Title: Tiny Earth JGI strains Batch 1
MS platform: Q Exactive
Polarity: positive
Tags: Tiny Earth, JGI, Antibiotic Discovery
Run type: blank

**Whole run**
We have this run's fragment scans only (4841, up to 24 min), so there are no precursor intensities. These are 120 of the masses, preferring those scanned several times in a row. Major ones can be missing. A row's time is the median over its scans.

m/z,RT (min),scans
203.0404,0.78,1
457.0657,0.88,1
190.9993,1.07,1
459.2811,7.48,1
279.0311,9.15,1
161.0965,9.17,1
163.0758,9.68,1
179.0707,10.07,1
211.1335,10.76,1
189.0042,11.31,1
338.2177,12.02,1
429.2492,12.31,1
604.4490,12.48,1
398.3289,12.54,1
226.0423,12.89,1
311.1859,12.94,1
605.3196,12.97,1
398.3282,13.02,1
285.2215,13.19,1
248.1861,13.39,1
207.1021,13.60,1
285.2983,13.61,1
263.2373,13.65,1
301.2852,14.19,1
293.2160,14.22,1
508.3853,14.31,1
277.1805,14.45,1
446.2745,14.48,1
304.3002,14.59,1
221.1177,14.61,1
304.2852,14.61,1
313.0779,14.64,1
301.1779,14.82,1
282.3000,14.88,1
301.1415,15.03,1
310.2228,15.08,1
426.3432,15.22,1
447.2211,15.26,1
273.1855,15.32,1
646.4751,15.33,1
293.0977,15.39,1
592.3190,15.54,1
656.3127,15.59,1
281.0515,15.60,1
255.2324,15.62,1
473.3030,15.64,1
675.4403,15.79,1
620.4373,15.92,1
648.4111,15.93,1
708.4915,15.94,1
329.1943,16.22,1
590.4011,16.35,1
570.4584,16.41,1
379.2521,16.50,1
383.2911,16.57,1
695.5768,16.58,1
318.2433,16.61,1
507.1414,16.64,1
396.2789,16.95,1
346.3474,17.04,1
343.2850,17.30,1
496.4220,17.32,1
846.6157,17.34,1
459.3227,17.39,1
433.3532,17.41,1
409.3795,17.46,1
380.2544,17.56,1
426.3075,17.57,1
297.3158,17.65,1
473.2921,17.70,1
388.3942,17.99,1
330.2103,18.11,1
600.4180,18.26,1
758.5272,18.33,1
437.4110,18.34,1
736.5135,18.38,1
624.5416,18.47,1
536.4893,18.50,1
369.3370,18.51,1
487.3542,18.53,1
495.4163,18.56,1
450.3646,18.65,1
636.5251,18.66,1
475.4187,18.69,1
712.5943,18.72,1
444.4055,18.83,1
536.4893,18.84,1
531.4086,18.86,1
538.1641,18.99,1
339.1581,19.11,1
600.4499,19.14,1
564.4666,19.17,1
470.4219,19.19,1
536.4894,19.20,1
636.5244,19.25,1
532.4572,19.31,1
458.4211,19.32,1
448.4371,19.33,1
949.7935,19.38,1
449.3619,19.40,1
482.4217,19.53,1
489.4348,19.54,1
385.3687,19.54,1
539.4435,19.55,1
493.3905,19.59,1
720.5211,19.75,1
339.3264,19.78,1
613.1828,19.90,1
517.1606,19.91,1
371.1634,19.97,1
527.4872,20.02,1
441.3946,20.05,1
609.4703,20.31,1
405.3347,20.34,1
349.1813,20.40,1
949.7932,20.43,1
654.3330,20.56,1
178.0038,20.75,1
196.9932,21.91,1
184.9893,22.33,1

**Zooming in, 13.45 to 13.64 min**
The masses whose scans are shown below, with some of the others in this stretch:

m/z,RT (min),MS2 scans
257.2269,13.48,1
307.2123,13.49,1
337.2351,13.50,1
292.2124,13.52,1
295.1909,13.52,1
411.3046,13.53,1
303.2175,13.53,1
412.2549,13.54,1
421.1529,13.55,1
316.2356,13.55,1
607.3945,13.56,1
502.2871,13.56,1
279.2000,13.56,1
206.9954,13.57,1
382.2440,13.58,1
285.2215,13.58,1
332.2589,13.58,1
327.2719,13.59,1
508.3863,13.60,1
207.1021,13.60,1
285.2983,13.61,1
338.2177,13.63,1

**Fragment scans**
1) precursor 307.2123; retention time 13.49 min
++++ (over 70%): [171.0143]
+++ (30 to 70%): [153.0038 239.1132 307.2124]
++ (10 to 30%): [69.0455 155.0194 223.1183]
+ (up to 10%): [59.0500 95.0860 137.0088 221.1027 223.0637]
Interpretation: By mass alone: 95.0860 C7H11+, 69.0455 C3H5N2+, 59.0500 C3H7O+.

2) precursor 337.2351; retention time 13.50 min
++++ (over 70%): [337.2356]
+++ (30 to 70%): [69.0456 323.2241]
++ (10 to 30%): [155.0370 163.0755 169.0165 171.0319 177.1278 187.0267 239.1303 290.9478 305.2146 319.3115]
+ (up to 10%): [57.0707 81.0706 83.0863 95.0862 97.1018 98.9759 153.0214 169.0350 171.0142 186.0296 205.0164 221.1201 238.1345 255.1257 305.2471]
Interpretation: The ion is C18H34NaO4+. Another ion of the same compound would help confirm this. Some main peaks are unassigned, so the spectrum may be mixed.

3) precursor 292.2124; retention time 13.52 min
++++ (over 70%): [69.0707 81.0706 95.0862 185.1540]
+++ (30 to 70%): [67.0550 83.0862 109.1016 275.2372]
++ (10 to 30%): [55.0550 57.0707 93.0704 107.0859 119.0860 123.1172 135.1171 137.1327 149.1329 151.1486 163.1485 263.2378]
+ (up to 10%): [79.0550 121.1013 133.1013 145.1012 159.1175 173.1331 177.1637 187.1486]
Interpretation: Tentative composition C14H30NO5+.
Peak formulas, by exact mass:
  55.0550: C4H7+
  57.0707: C4H9+
  67.0550: C5H7+
  69.0707: C5H9+
  79.0550: C6H7+
  81.0706: C6H9+
  83.0862: C6H11+
  93.0704: C7H9+
  95.0862: C7H11+
  107.0859: C8H11+
  109.1016: C8H13+
  119.0860: C9H11+
  121.1013: C9H13+
  123.1172: C9H15+
  133.1013: C10H13+
  135.1171: C10H15+
  137.1327: C10H17+
  145.1012: C11H13+
  149.1329: C11H17+
  151.1486: C11H19+
  159.1175: C12H15+
  163.1485: C12H19+
  173.1331: C13H17+
  177.1637: C13H21+
  185.1540: C11H21O2+ loss of C3H9NO3

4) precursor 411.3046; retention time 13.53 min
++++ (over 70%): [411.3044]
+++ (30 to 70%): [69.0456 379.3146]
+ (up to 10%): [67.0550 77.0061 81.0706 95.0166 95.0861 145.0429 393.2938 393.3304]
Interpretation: Tentative formulas, best first: C23H43N2O2S+, score 0.40. Mass differences fit H2O to 393.2938. By mass alone: 69.0456 C3H5N2+.

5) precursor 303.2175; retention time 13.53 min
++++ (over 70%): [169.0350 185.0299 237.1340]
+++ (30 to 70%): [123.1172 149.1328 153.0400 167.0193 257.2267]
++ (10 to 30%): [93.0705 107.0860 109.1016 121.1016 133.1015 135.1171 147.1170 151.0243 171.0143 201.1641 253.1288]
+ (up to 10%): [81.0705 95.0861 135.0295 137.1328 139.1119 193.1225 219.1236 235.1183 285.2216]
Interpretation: By mass alone: 137.1328 C10H17+, 123.1172 C9H15+, 109.1016 C8H13+, 95.0861 C7H11+, 93.0705 C7H9+, 81.0705 C6H9+.

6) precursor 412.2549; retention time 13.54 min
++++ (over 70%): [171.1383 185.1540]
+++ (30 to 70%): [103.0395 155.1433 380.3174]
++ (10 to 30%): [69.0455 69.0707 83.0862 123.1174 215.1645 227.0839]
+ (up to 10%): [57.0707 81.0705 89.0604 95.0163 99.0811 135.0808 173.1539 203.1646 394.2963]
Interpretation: C18H38NO9+; most likely C18H34O9 as [M+NH4]+. No structure assigned.
Peak formulas, by exact mass:
  57.0707: C4H9+
  69.0707: C5H9+
  81.0705: C6H9+
  83.0862: C6H11+
  89.0604: C4H9O2+
  99.0811: C6H11O+
  103.0395: C4H7O3+
  123.1174: C9H15+
  135.0808: C9H11O+
  155.1433: C10H19O+
  171.1383: C10H19O2+
  173.1539: C10H21O2+
  185.1540: C11H21O2+
  203.1646: C11H23O3+
  215.1645: C12H23O3+ loss of C6H15NO6

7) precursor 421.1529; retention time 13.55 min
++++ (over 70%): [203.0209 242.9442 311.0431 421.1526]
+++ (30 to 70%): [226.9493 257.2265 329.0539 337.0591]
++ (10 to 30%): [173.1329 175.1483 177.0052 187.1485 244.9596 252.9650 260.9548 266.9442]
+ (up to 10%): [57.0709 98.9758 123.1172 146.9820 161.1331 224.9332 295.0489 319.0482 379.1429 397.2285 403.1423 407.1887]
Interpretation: By mass alone: 173.1329 C13H17+, 161.1331 C12H17+, 123.1172 C9H15+.

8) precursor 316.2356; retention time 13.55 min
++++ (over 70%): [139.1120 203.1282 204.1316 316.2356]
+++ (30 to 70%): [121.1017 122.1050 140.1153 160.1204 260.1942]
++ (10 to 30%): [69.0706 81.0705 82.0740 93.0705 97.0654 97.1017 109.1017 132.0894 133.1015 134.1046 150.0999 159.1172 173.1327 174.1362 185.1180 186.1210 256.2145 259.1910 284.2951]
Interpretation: Mass differences fit C2H4O2 to 256.2145. By mass alone: 139.1120 C9H15O+, 133.1015 C10H13+, 121.1017 C9H13+, 109.1017 C8H13+, 97.1017 C7H13+, 97.0654 C6H9O+, 93.0705 C7H9+, 81.0705 C6H9+, 69.0706 C5H9+.

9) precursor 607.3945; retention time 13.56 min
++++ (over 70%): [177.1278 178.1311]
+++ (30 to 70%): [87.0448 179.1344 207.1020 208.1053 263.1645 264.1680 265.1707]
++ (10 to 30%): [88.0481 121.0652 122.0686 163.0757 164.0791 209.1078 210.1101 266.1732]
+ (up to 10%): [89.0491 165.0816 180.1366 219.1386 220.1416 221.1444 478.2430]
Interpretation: By mass alone: 121.0652 C8H9O+, 87.0448 C4H7O2+.

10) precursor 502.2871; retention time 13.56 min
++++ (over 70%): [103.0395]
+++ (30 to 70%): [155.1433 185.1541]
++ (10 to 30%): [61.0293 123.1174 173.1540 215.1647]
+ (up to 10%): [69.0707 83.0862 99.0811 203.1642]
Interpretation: C21H44NO12+; most likely C21H40O12 as [M+NH4]+. No structure assigned.
Peak formulas, by exact mass:
  61.0293: C2H5O2+
  69.0707: C5H9+
  83.0862: C6H11+
  99.0811: C6H11O+
  103.0395: C4H7O3+
  123.1174: C9H15+
  155.1433: C10H19O+
  173.1540: C10H21O2+
  185.1541: C11H21O2+
  203.1642: C11H23O3+
  215.1647: C12H23O3+

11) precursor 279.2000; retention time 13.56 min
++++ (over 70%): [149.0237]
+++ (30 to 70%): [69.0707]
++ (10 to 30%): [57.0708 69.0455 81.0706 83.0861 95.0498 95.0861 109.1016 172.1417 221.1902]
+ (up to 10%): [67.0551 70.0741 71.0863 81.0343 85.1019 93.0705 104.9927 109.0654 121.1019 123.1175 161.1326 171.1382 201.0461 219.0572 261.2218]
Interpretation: The ion is C13H28NO5+. What was isolated is the M+1 isotope of that ion.

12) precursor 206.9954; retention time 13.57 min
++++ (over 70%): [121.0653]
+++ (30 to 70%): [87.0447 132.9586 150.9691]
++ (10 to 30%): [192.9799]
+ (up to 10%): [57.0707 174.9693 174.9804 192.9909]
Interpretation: Reads as iron adduct ion (FeC5H11O5+).

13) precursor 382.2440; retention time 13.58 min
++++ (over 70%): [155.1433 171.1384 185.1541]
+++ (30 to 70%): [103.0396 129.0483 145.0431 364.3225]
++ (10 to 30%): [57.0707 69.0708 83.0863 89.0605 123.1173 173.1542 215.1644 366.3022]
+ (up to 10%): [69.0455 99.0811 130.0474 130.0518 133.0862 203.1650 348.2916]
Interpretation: Tentative formulas, best first: C17H36NO8+, score 0.50. The first would be C17H32O8 as [M+NH4]+. Under C17H36NO8+: assigned product ions: 215.1644 C12H23O3+, 203.1650 C11H23O3+, 185.1541 C11H21O2+, 173.1542 C10H21O2+, 171.1384 C10H19O2+, 155.1433 C10H19O+, 133.0862 C6H13O3+, 123.1173 C9H15+, 103.0396 C4H7O3+, 99.0811 C6H11O+, 89.0605 C4H9O2+, 83.0863 C6H11+, 69.0708 C5H9+, 57.0707 C4H9+.

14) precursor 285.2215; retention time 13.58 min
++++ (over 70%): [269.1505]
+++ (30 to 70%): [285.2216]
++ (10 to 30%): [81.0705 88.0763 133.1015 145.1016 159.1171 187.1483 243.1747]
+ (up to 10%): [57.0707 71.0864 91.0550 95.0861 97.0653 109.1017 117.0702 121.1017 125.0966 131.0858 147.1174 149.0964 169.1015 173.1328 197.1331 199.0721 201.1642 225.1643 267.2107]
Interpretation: Tentative composition C20H29O+.

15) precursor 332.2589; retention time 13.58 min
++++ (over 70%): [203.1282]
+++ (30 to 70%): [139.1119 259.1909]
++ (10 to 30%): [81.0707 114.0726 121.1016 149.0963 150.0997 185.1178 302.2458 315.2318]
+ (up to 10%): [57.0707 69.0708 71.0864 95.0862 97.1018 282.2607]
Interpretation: By mass alone: 121.1016 C9H13+, 97.1018 C7H13+, 95.0862 C7H11+, 81.0707 C6H9+, 69.0708 C5H9+, 57.0707 C4H9+.

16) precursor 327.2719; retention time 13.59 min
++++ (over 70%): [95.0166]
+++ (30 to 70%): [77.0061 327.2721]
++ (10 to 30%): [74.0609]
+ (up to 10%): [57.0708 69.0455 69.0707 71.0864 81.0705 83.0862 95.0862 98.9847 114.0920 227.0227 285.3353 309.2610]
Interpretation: By mass alone: 114.0920 C6H12NO+, 95.0862 C7H11+, 83.0862 C6H11+, 81.0705 C6H9+, 74.0609 C3H8NO+, 69.0707 C5H9+.

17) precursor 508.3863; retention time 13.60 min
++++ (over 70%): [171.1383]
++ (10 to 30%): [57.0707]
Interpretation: [M+NH4]+ of C26H50O8; a weak lead is CCCCC(CC)C(=O)OCCOCCOCCOCCOCCOC(=O)C(CC)CCCC or something close to it.
Peak formulas, by exact mass:
  57.0707: C4H9+
  171.1383: C10H19O2+
Candidates for C26H50O8 [M+NH4]+, with the chance of each:
  CCCCC(CC)C(=O)OCCOCCOCCOCCOCCOC(=O)C(CC)CCCC 0.34
  CCCCCCCC(=O)OCCOCCOCCOCCOCCOC(=O)C(CC)CCCC 0.03
  none of these 0.63

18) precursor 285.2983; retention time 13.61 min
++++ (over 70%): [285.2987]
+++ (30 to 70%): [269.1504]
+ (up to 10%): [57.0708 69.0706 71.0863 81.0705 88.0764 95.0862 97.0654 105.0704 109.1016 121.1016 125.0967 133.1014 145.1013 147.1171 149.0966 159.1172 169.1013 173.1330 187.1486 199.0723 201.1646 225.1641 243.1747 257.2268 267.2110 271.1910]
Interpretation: By mass alone: 81.0705 C6H9+, 71.0863 C5H11+, 69.0706 C5H9+, 57.0708 C4H9+.

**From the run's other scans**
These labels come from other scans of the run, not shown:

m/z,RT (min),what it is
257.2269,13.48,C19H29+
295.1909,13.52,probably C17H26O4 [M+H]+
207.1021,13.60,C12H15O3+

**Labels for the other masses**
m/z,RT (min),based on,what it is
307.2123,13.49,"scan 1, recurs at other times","unknown (perhaps background, or a peak's tail)"
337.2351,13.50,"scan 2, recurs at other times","probably C18H34NaO4+ (the spectrum may be mixed) (perhaps background, or a peak's tail)"
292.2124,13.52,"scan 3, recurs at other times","tentatively C14H30NO5+ (perhaps background, or a peak's tail)"
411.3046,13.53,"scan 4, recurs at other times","unknown (perhaps background, or a peak's tail)"
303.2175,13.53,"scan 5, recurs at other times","unknown (perhaps background, or a peak's tail)"
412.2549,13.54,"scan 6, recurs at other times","probably C18H34O9 [M+NH4]+ (perhaps background, or a peak's tail)"
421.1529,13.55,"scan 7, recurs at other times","unknown (perhaps background, or a peak's tail)"
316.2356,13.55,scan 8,unknown
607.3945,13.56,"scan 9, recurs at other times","unknown (perhaps background, or a peak's tail)"
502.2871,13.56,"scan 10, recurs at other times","probably C21H40O12 [M+NH4]+ (perhaps background, or a peak's tail)"
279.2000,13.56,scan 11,perhaps an isotope peak of C13H28NO5+
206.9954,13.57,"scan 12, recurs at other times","probably an iron adduct ion (perhaps background, or a peak's tail)"
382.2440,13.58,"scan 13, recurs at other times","unknown (perhaps background, or a peak's tail)"
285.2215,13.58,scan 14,tentatively C20H29O+
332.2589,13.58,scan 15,unknown
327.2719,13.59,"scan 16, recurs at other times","unknown (perhaps background, or a peak's tail)"
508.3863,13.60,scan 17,"tentatively CCCCC(CC)C(=O)OCCOCCOCCOCCOCCOC(=O)C(CC)CCCC or an isomer, C26H50O8 [M+NH4]+, usually a lab contaminant"
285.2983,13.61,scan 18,unknown
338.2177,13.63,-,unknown